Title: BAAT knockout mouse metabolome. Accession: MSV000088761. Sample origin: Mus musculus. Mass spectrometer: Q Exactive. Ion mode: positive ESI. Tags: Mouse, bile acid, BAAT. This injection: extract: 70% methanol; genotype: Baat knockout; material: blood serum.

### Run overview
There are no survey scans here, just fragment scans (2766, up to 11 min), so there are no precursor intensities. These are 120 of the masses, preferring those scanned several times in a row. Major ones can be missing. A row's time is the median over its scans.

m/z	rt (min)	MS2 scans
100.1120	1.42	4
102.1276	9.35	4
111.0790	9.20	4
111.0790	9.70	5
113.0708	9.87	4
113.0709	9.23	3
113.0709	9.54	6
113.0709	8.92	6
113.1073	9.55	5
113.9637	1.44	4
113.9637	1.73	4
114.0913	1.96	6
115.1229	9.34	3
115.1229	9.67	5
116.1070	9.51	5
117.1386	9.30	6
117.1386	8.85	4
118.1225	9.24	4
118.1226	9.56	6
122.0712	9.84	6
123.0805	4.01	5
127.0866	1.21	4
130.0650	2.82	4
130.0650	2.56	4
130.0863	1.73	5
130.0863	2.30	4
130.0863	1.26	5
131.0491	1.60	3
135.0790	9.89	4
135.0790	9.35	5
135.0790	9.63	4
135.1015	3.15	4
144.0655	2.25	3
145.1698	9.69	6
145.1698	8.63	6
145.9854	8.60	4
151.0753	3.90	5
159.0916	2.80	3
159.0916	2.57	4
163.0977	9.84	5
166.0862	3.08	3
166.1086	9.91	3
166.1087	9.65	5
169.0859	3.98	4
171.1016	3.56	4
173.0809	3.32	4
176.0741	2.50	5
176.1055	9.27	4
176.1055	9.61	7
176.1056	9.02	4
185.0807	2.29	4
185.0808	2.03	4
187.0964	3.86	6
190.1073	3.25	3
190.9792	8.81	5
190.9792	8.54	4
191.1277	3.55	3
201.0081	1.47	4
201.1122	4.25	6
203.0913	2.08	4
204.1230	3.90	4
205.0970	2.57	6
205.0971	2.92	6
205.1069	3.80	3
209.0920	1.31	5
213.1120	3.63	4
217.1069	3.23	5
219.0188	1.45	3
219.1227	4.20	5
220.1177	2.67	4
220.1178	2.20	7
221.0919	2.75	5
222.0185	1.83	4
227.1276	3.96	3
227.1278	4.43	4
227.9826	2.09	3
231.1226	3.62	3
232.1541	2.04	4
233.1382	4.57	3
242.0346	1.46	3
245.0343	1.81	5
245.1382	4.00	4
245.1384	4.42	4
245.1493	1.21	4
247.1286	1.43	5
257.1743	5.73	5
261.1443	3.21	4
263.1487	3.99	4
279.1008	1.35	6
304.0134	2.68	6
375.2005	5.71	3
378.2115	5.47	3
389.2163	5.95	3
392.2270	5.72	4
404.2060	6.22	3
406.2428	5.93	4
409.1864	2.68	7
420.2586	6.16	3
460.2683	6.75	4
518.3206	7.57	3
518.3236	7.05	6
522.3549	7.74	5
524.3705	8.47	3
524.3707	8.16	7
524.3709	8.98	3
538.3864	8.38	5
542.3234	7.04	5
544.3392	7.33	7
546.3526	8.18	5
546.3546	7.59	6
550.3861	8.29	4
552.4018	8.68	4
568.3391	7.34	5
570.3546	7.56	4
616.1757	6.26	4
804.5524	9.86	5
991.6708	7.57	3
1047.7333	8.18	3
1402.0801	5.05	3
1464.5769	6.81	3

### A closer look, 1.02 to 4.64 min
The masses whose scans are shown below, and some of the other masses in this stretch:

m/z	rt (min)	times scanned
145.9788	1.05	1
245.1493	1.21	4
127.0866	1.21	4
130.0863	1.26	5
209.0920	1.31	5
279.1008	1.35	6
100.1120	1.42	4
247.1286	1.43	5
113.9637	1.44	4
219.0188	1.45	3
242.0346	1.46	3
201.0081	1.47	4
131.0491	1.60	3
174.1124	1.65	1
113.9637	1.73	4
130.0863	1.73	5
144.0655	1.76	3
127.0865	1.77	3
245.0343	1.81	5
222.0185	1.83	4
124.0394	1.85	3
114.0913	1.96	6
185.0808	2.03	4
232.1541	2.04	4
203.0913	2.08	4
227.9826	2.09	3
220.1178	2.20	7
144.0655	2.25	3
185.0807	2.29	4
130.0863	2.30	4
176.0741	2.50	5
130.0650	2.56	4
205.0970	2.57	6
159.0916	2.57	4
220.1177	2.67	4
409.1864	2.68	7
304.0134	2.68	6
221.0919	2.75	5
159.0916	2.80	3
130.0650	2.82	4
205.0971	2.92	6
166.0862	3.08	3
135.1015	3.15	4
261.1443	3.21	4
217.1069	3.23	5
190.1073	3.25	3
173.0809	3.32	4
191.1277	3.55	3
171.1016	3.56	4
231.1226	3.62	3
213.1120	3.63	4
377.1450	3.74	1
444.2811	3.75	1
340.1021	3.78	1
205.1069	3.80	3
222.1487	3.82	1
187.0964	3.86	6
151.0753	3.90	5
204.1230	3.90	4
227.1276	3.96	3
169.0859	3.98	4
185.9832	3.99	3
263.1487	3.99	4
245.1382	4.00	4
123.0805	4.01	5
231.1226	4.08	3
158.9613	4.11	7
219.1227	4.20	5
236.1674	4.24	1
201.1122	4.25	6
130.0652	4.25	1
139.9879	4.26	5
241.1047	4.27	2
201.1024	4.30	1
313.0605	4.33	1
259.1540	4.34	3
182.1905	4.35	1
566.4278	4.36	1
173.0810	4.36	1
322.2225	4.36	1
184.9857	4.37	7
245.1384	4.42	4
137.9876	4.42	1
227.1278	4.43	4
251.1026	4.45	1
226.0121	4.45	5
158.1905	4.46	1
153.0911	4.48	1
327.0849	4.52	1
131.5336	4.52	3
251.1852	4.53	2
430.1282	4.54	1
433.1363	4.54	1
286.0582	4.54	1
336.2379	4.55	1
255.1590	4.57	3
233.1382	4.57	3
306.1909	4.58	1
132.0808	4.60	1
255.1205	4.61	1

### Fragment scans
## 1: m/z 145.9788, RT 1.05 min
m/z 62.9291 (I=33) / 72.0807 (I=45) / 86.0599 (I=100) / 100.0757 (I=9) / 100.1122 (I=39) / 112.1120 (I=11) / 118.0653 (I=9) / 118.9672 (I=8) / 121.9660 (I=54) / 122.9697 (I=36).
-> Reads as inorganic or metal-containing ion. This scan alone may not settle the call.

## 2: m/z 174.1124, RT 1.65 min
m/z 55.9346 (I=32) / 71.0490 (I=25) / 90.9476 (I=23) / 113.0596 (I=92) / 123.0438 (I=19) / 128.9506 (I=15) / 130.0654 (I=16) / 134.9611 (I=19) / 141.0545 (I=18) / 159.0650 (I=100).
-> Ion formula probably C8H16NO3+. Much of the strong signal is not assigned to this ion.

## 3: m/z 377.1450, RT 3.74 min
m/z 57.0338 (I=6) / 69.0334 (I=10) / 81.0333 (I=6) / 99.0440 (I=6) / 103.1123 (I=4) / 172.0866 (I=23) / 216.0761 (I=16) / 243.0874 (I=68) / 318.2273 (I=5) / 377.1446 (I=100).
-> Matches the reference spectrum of Riboflavin. Formula C17H20N4O6, ion [M+H]+, structure Cc1cc2nc3c(=O)[nH]c(=O)nc-3n(CC(O)C(O)C(O)CO)c2cc1C. Regioisomers cannot be ruled out by MS2. (Organoheterocyclic compounds > Pteridines and derivatives).
Peak assignments: m/z 377.1446 precursor | m/z 243.0874 C12H11N4O2+ loss of C5H10O4 | m/z 216.0761 C11H10N3O2+ loss of C6H11NO4 | m/z 172.0866 C10H10N3+ | m/z 99.0440 C5H7O2+ | m/z 81.0333 C5H5O+ | m/z 69.0334 C4H5O+ | m/z 57.0338 C3H5O+

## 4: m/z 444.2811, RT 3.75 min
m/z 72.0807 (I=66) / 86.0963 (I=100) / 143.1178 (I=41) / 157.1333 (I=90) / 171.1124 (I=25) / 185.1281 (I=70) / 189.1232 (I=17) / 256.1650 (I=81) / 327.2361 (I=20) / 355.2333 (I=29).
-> Likely formula C20H37N5O6 ([M+H]+, ion C20H38N5O6+).
Peak assignments: m/z 355.2333 C17H31N4O4+ loss of C3H7NO2 | m/z 256.1650 C12H22N3O3+ loss of C8H16N2O3 | m/z 189.1232 C8H17N2O3+ | m/z 185.1281 C9H17N2O2+ | m/z 171.1124 C8H15N2O2+ | m/z 157.1333 C8H17N2O+ | m/z 143.1178 C7H15N2O+ | m/z 86.0963 C5H12N+ | m/z 72.0807 C4H10N+

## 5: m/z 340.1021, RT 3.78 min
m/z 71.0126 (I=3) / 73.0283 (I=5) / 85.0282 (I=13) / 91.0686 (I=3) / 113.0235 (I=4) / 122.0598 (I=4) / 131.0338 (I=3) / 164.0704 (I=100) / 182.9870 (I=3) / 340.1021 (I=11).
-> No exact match. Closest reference: Acetaminophen glucuronide, CC(=O)Nc1ccc(OC2OC(C(=O)O)C(O)C(O)C2O)cc1 ([M+H]+ 328.1027), shifted by +12.0000 (+C). So [M+H]+ of C15H17NO8. The scaffold is a hypothesis.
Peak assignments: m/z 340.1021 precursor | m/z 164.0704 C9H10NO2+ loss of C6H8O6 | m/z 122.0598 C7H8NO+ | m/z 113.0235 C5H5O3+ | m/z 85.0282 C4H5O2+ | m/z 73.0283 C3H5O2+ | m/z 71.0126 C3H3O2+

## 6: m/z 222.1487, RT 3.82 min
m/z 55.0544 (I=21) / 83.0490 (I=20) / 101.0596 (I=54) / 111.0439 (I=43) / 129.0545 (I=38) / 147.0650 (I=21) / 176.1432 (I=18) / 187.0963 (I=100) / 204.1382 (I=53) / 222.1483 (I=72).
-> Ion formula C13H20NO2+; adduct and structure open.
Peak assignments: m/z 222.1483 precursor | m/z 204.1382 C13H18NO+ loss of H2O | m/z 176.1432 C12H18N+ loss of CH2O2 | m/z 111.0439 C6H7O2+ loss of C7H13N | m/z 101.0596 C5H9O2+ loss of C8H11N | m/z 83.0490 C5H7O+ loss of C8H13NO | m/z 55.0544 C4H7+ loss of C9H13NO2

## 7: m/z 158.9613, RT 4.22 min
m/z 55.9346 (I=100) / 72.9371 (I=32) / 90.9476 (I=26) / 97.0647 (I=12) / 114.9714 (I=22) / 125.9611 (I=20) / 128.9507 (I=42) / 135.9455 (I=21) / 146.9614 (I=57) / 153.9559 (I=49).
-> Reads as salt cluster ion.

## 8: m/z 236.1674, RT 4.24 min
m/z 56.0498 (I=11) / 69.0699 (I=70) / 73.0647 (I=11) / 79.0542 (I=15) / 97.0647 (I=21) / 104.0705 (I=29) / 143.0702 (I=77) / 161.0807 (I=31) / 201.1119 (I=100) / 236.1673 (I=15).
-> By mass alone: 104.0705 C4H10NO2+, 73.0647 C4H9O+.

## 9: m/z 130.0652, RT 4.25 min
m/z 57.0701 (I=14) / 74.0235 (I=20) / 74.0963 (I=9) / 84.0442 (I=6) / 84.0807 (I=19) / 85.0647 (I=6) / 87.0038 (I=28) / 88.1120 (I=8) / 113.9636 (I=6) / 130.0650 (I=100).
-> Ion formula C9H8N+; adduct and structure open. This scan alone may not settle the call.

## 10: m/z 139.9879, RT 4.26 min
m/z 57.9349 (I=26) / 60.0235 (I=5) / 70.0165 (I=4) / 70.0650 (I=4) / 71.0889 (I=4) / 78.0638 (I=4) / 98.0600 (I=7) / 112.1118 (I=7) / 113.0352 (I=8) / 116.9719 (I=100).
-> Reads as inorganic or metal-containing ion. This scan alone may not settle the call.

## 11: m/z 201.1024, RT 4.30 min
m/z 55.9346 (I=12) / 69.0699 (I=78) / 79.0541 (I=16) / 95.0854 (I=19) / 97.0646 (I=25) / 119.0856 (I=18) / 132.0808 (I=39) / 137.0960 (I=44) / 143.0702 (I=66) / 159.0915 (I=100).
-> Ion formula C12H13N2O+; adduct and structure open. This scan alone may not settle the call.
Peak assignments: m/z 159.0915 C10H11N2+ loss of C2H2O | m/z 132.0808 C9H10N+ loss of C3H3NO | m/z 119.0856 C9H11+ loss of C3H2N2O | m/z 97.0646 C6H9O+ loss of C6H4N2 | m/z 79.0541 C6H7+ loss of C6H6N2O | m/z 69.0699 C5H9+ loss of C7H4N2O

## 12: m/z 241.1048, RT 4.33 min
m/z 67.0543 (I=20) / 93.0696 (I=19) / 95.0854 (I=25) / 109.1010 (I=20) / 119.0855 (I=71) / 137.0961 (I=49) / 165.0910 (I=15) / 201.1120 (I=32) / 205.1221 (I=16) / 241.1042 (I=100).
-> Likely formula C10H18O5 ([M+Na]+, ion C10H18NaO5+). This ion alone may not settle the call.
Peak assignments: m/z 241.1042 precursor | m/z 201.1120 C10H17O4+ loss of HNaO | m/z 165.0910 C10H13O2+ | m/z 137.0961 C9H13O+ | m/z 119.0855 C9H11+ | m/z 109.1010 C8H13+ loss of C2H5NaO5 | m/z 95.0854 C7H11+ loss of C3H7NaO5 | m/z 93.0696 C7H9+ | m/z 67.0543 C5H7+ loss of C5H11NaO5

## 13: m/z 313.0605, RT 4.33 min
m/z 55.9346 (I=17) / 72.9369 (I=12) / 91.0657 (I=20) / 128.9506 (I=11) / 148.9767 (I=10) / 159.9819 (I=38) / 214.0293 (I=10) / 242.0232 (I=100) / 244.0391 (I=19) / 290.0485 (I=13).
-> Reads as inorganic or metal-containing ion.

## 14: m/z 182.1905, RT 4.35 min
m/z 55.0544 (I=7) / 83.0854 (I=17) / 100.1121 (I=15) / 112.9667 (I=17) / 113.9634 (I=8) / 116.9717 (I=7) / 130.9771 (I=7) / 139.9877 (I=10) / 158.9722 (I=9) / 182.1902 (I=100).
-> Ion formula C12H24N+; adduct and structure open.

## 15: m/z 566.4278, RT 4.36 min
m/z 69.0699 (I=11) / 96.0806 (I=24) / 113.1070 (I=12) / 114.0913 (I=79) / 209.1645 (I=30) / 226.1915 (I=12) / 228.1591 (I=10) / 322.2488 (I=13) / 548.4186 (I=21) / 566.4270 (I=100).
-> Ion formula probably C30H56N5O5+. Class: Lactams.
Peak assignments: m/z 566.4270 precursor | m/z 548.4186 C30H54N5O4+ loss of H2O | m/z 322.2488 C18H32N3O2+ | m/z 228.1591 C12H22NO3+ | m/z 226.1915 C12H24N3O+ | m/z 209.1645 C12H21N2O+ | m/z 114.0913 C6H12NO+ | m/z 113.1070 C6H13N2+ | m/z 96.0806 C6H10N+ | m/z 69.0699 C5H9+
Chance of each structure for C30H55N5O5 [M+H]+: 48% O=C1CCCCCNC(=O)CCCCCNC(=O)CCCCCNC(=O)CCCCCNC(=O)CCCCCN1 | 52% other

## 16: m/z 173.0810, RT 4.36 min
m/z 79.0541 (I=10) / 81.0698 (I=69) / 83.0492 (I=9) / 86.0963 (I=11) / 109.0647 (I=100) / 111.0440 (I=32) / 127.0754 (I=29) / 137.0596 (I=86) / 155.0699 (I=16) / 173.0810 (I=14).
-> Losses from the precursor: H2O to 155.0699, 2 H2O to 137.0596, CH2O2 to 127.0754, CH2O2 + H2O to 109.0647. By mass alone: 155.0699 C8H11O3+, 127.0754 C7H11O2+, 111.0440 C6H7O2+, 109.0647 C7H9O+, 83.0492 C5H7O+, 81.0698 C6H9+, 79.0541 C6H7+.

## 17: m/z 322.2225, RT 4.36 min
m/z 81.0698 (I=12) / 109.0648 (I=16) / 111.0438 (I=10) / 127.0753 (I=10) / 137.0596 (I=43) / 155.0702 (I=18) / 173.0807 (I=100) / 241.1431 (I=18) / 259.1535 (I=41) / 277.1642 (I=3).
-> Likely formula C15H28O6 ([M+NH4]+, ion C15H32NO6+).
Peak assignments: m/z 259.1535 C13H23O5+ | m/z 241.1431 C13H21O4+ | m/z 173.0807 C8H13O4+ | m/z 155.0702 C8H11O3+ | m/z 137.0596 C8H9O2+ | m/z 127.0753 C7H11O2+ | m/z 111.0438 C6H7O2+ | m/z 109.0648 C7H9O+ | m/z 81.0698 C6H9+

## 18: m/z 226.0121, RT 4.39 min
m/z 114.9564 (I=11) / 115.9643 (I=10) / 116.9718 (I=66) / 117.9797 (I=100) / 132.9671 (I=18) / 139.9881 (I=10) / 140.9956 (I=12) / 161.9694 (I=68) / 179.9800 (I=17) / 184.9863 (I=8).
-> Reads as inorganic or metal-containing ion.

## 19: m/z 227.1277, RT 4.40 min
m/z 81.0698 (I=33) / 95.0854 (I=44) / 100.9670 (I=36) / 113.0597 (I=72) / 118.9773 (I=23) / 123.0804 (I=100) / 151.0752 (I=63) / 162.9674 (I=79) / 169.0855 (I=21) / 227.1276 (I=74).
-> Likely formula C12H18O4 ([M+H]+, ion C12H19O4+).
Peak assignments: m/z 227.1276 precursor | m/z 169.0855 C9H13O3+ loss of C3H6O | m/z 151.0752 C9H11O2+ loss of C3H8O2 | m/z 123.0804 C8H11O+ loss of C4H8O3 | m/z 113.0597 C6H9O2+ loss of C6H10O2 | m/z 95.0854 C7H11+ loss of C5H8O4 | m/z 81.0698 C6H9+ loss of C6H10O4

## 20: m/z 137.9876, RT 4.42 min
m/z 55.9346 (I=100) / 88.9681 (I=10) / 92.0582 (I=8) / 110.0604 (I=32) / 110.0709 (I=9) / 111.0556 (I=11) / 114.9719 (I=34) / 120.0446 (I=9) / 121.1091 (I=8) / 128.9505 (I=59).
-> Reads as inorganic or metal-containing ion.

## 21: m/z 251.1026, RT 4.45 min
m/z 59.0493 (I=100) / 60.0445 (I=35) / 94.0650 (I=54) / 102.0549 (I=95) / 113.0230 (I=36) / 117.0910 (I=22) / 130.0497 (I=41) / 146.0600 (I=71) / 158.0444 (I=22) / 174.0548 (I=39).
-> [M+H]+ of C12H14N2O4; a weak lead is methyl 4-(2-aminophenyl)-2-formamido-4-oxobutanoate, COC(=O)C(CC(=O)c1ccccc1N)NC=O or something close to it. Class: Carboxylic acids and derivatives.
Peak assignments: m/z 174.0548 C10H8NO2+ loss of C2H7NO2 | m/z 158.0444 C6H8NO4+ loss of C6H7N | m/z 146.0600 C9H8NO+ loss of C3H7NO3 | m/z 130.0497 C5H8NO3+ loss of C7H7NO | m/z 113.0230 C5H5O3+ loss of C7H10N2O | m/z 102.0549 C4H8NO2+ loss of C8H7NO2 | m/z 94.0650 C6H8N+ loss of C6H7NO4 | m/z 60.0445 C2H6NO+ loss of C10H9NO3 | m/z 59.0493 C3H7O+ loss of C9H8N2O3
Chance of each structure for C12H14N2O4 [M+H]+: 34% methyl 4-(2-aminophenyl)-2-formamido-4-oxobutanoate, COC(=O)C(CC(=O)c1ccccc1N)NC=O | 66% other

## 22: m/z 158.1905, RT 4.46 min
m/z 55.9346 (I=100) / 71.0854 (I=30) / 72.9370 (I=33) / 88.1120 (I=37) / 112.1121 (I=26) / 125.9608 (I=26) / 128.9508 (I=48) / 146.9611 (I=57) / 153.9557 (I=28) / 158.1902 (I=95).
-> Ion formula probably C10H24N+. Much of the strong signal is not assigned to this ion.

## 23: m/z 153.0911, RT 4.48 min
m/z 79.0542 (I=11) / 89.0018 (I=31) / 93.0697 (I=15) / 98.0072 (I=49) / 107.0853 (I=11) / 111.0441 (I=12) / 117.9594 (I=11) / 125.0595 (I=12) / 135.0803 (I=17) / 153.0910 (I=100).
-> Ion formula C9H13O2+; adduct and structure open.

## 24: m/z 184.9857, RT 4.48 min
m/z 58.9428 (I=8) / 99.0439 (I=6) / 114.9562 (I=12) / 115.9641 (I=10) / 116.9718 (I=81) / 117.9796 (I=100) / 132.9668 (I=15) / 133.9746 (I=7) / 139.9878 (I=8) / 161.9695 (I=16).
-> Reads as inorganic or metal-containing ion.

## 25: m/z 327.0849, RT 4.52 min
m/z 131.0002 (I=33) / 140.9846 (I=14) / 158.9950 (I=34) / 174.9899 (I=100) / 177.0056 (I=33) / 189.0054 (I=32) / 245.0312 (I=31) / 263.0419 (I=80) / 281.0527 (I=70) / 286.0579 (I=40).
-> Reads as nickel adduct ion (NiC13H21N2O4+).

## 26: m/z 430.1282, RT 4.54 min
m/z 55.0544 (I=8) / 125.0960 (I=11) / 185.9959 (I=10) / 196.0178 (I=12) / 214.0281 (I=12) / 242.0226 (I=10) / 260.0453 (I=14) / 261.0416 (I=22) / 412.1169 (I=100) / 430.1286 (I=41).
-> Losses from the precursor: H2O to 412.1169. By mass alone: 125.0960 C8H13O+, 55.0544 C4H7+. Ranked ion formulas (unconfirmed): C17H24N3O8S+, score 0.22.

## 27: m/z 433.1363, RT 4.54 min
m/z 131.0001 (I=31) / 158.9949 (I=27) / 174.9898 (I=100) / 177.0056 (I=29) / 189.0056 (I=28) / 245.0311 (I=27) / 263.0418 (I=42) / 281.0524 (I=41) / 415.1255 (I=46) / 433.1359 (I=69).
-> Ion formula probably C22H22N2NaO6+. This ion alone may not settle the call.
Peak assignments: m/z 433.1359 precursor | m/z 415.1255 C22H20N2NaO5+ loss of H2O | m/z 281.0524 C13H10N2NaO4+ loss of C9H12O2 | m/z 263.0418 C13H8N2NaO3+ loss of C9H14O3

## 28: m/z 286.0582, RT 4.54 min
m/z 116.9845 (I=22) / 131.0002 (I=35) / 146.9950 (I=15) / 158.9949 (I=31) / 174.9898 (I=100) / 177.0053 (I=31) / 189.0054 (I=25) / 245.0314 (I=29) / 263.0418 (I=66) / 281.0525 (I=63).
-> Reads as nickel adduct ion (NiC11H18NO4+).

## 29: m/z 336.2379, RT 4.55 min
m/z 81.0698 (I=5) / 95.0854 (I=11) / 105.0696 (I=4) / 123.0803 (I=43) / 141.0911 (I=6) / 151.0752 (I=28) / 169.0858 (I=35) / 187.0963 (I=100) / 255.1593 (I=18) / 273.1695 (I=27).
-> Likely formula C16H30O6 ([M+NH4]+, ion C16H34NO6+).
Peak assignments: m/z 273.1695 C14H25O5+ | m/z 255.1593 C14H23O4+ | m/z 169.0858 C9H13O3+ | m/z 151.0752 C9H11O2+ | m/z 141.0911 C8H13O2+ | m/z 123.0803 C8H11O+ | m/z 105.0696 C8H9+ | m/z 95.0854 C7H11+ | m/z 81.0698 C6H9+

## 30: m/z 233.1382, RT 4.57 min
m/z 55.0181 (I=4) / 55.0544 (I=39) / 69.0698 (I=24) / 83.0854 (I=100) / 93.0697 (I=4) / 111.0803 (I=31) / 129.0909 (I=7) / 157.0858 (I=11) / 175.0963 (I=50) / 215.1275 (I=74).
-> [M+H]+ of C11H20O5; a weak lead is 8-(3-hydroxypropoxy)-8-oxooctanoic acid, O=C(O)CCCCCCC(=O)OCCCO or something close to it.
Peak assignments: m/z 215.1275 C11H19O4+ loss of H2O | m/z 175.0963 C8H15O4+ loss of C3H6O | m/z 157.0858 C8H13O3+ loss of C3H8O2 | m/z 129.0909 C7H13O2+ loss of C4H8O3 | m/z 111.0803 C7H11O+ loss of C4H10O4 | m/z 83.0854 C6H11+ loss of C5H10O5 | m/z 69.0698 C5H9+ loss of C6H12O5 | m/z 55.0544 C4H7+ loss of C7H14O5 | m/z 55.0181 C3H3O+ loss of C8H18O4
Chance of each structure for C11H20O5 [M+H]+: 38% 8-(3-hydroxypropoxy)-8-oxooctanoic acid, O=C(O)CCCCCCC(=O)OCCCO | 4% CC(O)COC(=O)CCCCCCC(=O)O (in silico) | 58% other

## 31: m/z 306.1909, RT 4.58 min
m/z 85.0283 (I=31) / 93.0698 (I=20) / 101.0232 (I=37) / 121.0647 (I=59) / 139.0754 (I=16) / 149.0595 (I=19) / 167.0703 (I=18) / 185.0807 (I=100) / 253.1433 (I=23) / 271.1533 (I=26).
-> Likely formula C14H24O6 ([M+NH4]+, ion C14H28NO6+).
Peak assignments: m/z 271.1533 C14H23O5+ loss of H2O + NH3 | m/z 253.1433 C14H21O4+ loss of 2 H2O + NH3 | m/z 167.0703 C9H11O3+ | m/z 149.0595 C9H9O2+ | m/z 139.0754 C8H11O2+ | m/z 121.0647 C8H9O+ | m/z 101.0232 C4H5O3+ | m/z 93.0698 C7H9+ | m/z 85.0283 C4H5O2+

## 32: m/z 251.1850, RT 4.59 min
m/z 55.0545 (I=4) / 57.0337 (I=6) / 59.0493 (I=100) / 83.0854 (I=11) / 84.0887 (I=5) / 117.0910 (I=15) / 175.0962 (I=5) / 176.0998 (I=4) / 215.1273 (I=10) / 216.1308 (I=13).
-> [M+H]+ of C12H26O5; best candidate, uncertain: Tetrapropylene glycol, CC(O)COC(C)COC(C)COC(C)CO. Class: Organooxygen compounds.
Peak assignments: m/z 117.0910 C6H13O2+ loss of C6H14O3 | m/z 83.0854 C6H11+ | m/z 59.0493 C3H7O+ loss of C9H20O4 | m/z 57.0337 C3H5O+ | m/z 55.0545 C4H7+
Chance of each structure for C12H26O5 [M+H]+: 59% Tetrapropylene glycol, CC(O)COC(C)COC(C)COC(C)CO | 7% 3-[3-[3-(3-hydroxypropoxy)propoxy]propoxy]propan-1-ol, OCCCOCCCOCCCOCCCO | 6% CC(O)COCC(C)OC(C)COCC(C)O | 28% other

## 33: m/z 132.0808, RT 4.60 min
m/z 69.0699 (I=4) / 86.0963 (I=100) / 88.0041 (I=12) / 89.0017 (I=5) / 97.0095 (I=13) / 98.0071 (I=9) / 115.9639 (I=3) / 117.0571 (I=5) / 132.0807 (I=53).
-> Ion formula probably C9H10N+. May be an in-source fragment. Much of the strong signal is not assigned to this ion.

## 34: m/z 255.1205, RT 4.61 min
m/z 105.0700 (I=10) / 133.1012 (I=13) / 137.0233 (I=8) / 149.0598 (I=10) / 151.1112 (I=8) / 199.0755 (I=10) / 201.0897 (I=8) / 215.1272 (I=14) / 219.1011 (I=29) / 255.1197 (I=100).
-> Comes out with scan 30, and together they fit one molecule, C11H20O5, as [M+H]+ there and [M+Na]+ here. That would make the ion C11H20NaO5+.
Peak assignments: m/z 255.1197 precursor | m/z 215.1272 C11H19O4+ loss of HNaO | m/z 151.1112 C10H15O+ | m/z 149.0598 C9H9O2+ | m/z 133.1012 C10H13+ | m/z 105.0700 C8H9+

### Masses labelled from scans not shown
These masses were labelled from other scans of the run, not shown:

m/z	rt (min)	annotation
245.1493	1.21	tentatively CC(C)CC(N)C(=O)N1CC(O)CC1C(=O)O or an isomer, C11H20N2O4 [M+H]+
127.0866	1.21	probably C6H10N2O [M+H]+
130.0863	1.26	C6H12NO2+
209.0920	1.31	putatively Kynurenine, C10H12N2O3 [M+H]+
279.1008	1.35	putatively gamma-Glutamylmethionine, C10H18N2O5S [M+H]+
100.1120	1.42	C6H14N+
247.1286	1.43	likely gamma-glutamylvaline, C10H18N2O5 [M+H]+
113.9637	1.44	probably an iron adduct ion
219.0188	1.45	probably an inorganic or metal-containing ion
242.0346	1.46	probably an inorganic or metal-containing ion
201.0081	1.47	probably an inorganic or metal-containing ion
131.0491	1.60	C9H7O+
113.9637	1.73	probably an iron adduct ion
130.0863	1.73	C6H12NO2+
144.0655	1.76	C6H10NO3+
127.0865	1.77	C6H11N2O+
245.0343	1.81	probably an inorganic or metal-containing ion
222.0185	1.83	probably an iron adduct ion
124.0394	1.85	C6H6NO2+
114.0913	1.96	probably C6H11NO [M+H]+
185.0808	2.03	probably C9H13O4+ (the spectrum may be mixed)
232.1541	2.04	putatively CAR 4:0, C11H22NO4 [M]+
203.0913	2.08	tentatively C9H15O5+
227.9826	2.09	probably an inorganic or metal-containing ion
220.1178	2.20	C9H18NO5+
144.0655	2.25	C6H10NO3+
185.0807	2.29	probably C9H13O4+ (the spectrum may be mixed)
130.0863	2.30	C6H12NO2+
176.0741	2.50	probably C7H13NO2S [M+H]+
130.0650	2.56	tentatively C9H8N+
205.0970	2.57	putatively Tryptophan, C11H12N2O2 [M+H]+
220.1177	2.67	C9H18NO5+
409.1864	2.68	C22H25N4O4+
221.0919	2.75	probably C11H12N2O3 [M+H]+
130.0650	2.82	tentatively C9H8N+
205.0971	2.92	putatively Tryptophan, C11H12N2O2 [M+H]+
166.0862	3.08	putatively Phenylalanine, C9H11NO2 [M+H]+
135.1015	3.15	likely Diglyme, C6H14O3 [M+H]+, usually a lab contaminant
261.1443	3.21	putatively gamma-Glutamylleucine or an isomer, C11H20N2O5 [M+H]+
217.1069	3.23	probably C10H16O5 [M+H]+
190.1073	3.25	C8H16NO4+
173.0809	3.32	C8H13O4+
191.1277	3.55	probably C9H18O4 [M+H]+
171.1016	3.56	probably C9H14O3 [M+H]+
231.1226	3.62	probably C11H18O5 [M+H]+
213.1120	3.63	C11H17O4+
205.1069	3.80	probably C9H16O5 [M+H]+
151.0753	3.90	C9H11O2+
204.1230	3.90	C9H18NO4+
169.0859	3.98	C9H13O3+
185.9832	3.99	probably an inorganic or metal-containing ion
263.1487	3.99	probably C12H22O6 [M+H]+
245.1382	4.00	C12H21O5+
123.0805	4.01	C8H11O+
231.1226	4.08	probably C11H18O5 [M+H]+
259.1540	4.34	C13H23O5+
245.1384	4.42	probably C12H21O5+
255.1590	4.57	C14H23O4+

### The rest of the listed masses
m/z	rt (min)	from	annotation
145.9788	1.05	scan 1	probably an inorganic or metal-containing ion
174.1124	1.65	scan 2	tentatively C8H16NO3+ (the spectrum may be mixed)
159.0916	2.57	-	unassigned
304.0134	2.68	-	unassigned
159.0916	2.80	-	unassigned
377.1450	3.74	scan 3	putatively Riboflavin, C17H20N4O6 [M+H]+
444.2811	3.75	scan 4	probably C20H37N5O6 [M+H]+
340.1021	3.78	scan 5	probably C15H17NO8 [M+H]+
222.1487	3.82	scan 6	C13H20NO2+
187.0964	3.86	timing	probably [M+H-H2O]+ of the molecule that gives 205.1069 (C9H16O5)
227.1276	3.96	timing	probably [M+H-2H2O]+ of the molecule that gives 263.1487 (C12H22O6)
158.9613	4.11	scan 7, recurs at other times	probably a salt cluster ion (perhaps background, or a peak's tail)
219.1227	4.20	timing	probably [M+H]+ of the molecule that gives 241.1047 (C10H18O5)
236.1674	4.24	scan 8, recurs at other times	unassigned (perhaps background, or a peak's tail)
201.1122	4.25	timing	probably [M+H-H2O]+ of the molecule that gives 241.1047 (C10H18O5)
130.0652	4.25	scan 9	probably C9H8N+
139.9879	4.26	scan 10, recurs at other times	probably an inorganic or metal-containing ion (perhaps background, or a peak's tail)
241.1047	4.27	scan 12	probably C10H18O5 [M+Na]+
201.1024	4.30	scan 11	probably C12H13N2O+
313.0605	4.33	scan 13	probably an inorganic or metal-containing ion
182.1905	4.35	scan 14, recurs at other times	probably C12H24N+ (perhaps background, or a peak's tail)
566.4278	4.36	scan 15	tentatively C30H56N5O5+
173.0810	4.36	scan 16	unassigned
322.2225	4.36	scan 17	probably C15H28O6 [M+NH4]+
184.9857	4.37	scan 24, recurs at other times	probably an inorganic or metal-containing ion (perhaps background, or a peak's tail)
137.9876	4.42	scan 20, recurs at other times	probably an inorganic or metal-containing ion (perhaps background, or a peak's tail)
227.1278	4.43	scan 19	probably C12H18O4 [M+H]+
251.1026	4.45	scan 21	tentatively methyl 4-(2-aminophenyl)-2-formamido-4-oxobutanoate or an isomer, C12H14N2O4 [M+H]+
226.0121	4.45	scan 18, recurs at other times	probably an inorganic or metal-containing ion (perhaps background, or a peak's tail)
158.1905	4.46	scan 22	tentatively C10H24N+ (the spectrum may be mixed)
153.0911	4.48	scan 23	probably C9H13O2+
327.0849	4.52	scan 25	probably a nickel adduct ion
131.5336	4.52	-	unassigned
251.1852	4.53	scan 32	tentatively Tetrapropylene glycol, C12H26O5 [M+H]+, usually a lab contaminant
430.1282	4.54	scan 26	unassigned
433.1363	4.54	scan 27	tentatively C22H22N2NaO6+
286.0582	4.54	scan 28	probably a nickel adduct ion
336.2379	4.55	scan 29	probably C16H30O6 [M+NH4]+
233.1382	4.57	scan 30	tentatively 8-(3-hydroxypropoxy)-8-oxooctanoic acid or an isomer, C11H20O5 [M+H]+
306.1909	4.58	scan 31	probably C14H24O6 [M+NH4]+
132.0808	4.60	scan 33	tentatively C9H10N+ (the spectrum may be mixed)
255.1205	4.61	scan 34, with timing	probably [M+Na]+ of the molecule that gives 233.1382 (tentatively 8-(3-hydroxypropoxy)-8-oxooctanoic acid or an isomer)

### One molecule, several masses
- At 3.80 min, 2 masses probably come from one molecule, C9H16O5: 205.1069 [M+H]+ and 187.0964 [M+H-H2O]+.
- At 3.99 min, 2 masses probably come from one molecule, C12H22O6: 263.1487 [M+H]+ and 227.1276 [M+H-2H2O]+.
- At 4.27 min, 3 masses probably come from one molecule, C10H18O5: 241.1047 [M+Na]+, 219.1227 [M+H]+ and 201.1122 [M+H-H2O]+.
- At 4.57 min, 2 masses probably come from one molecule, tentatively 8-(3-hydroxypropoxy)-8-oxooctanoic acid or an isomer (C11H20O5): 233.1382 [M+H]+ and 255.1205 [M+Na]+.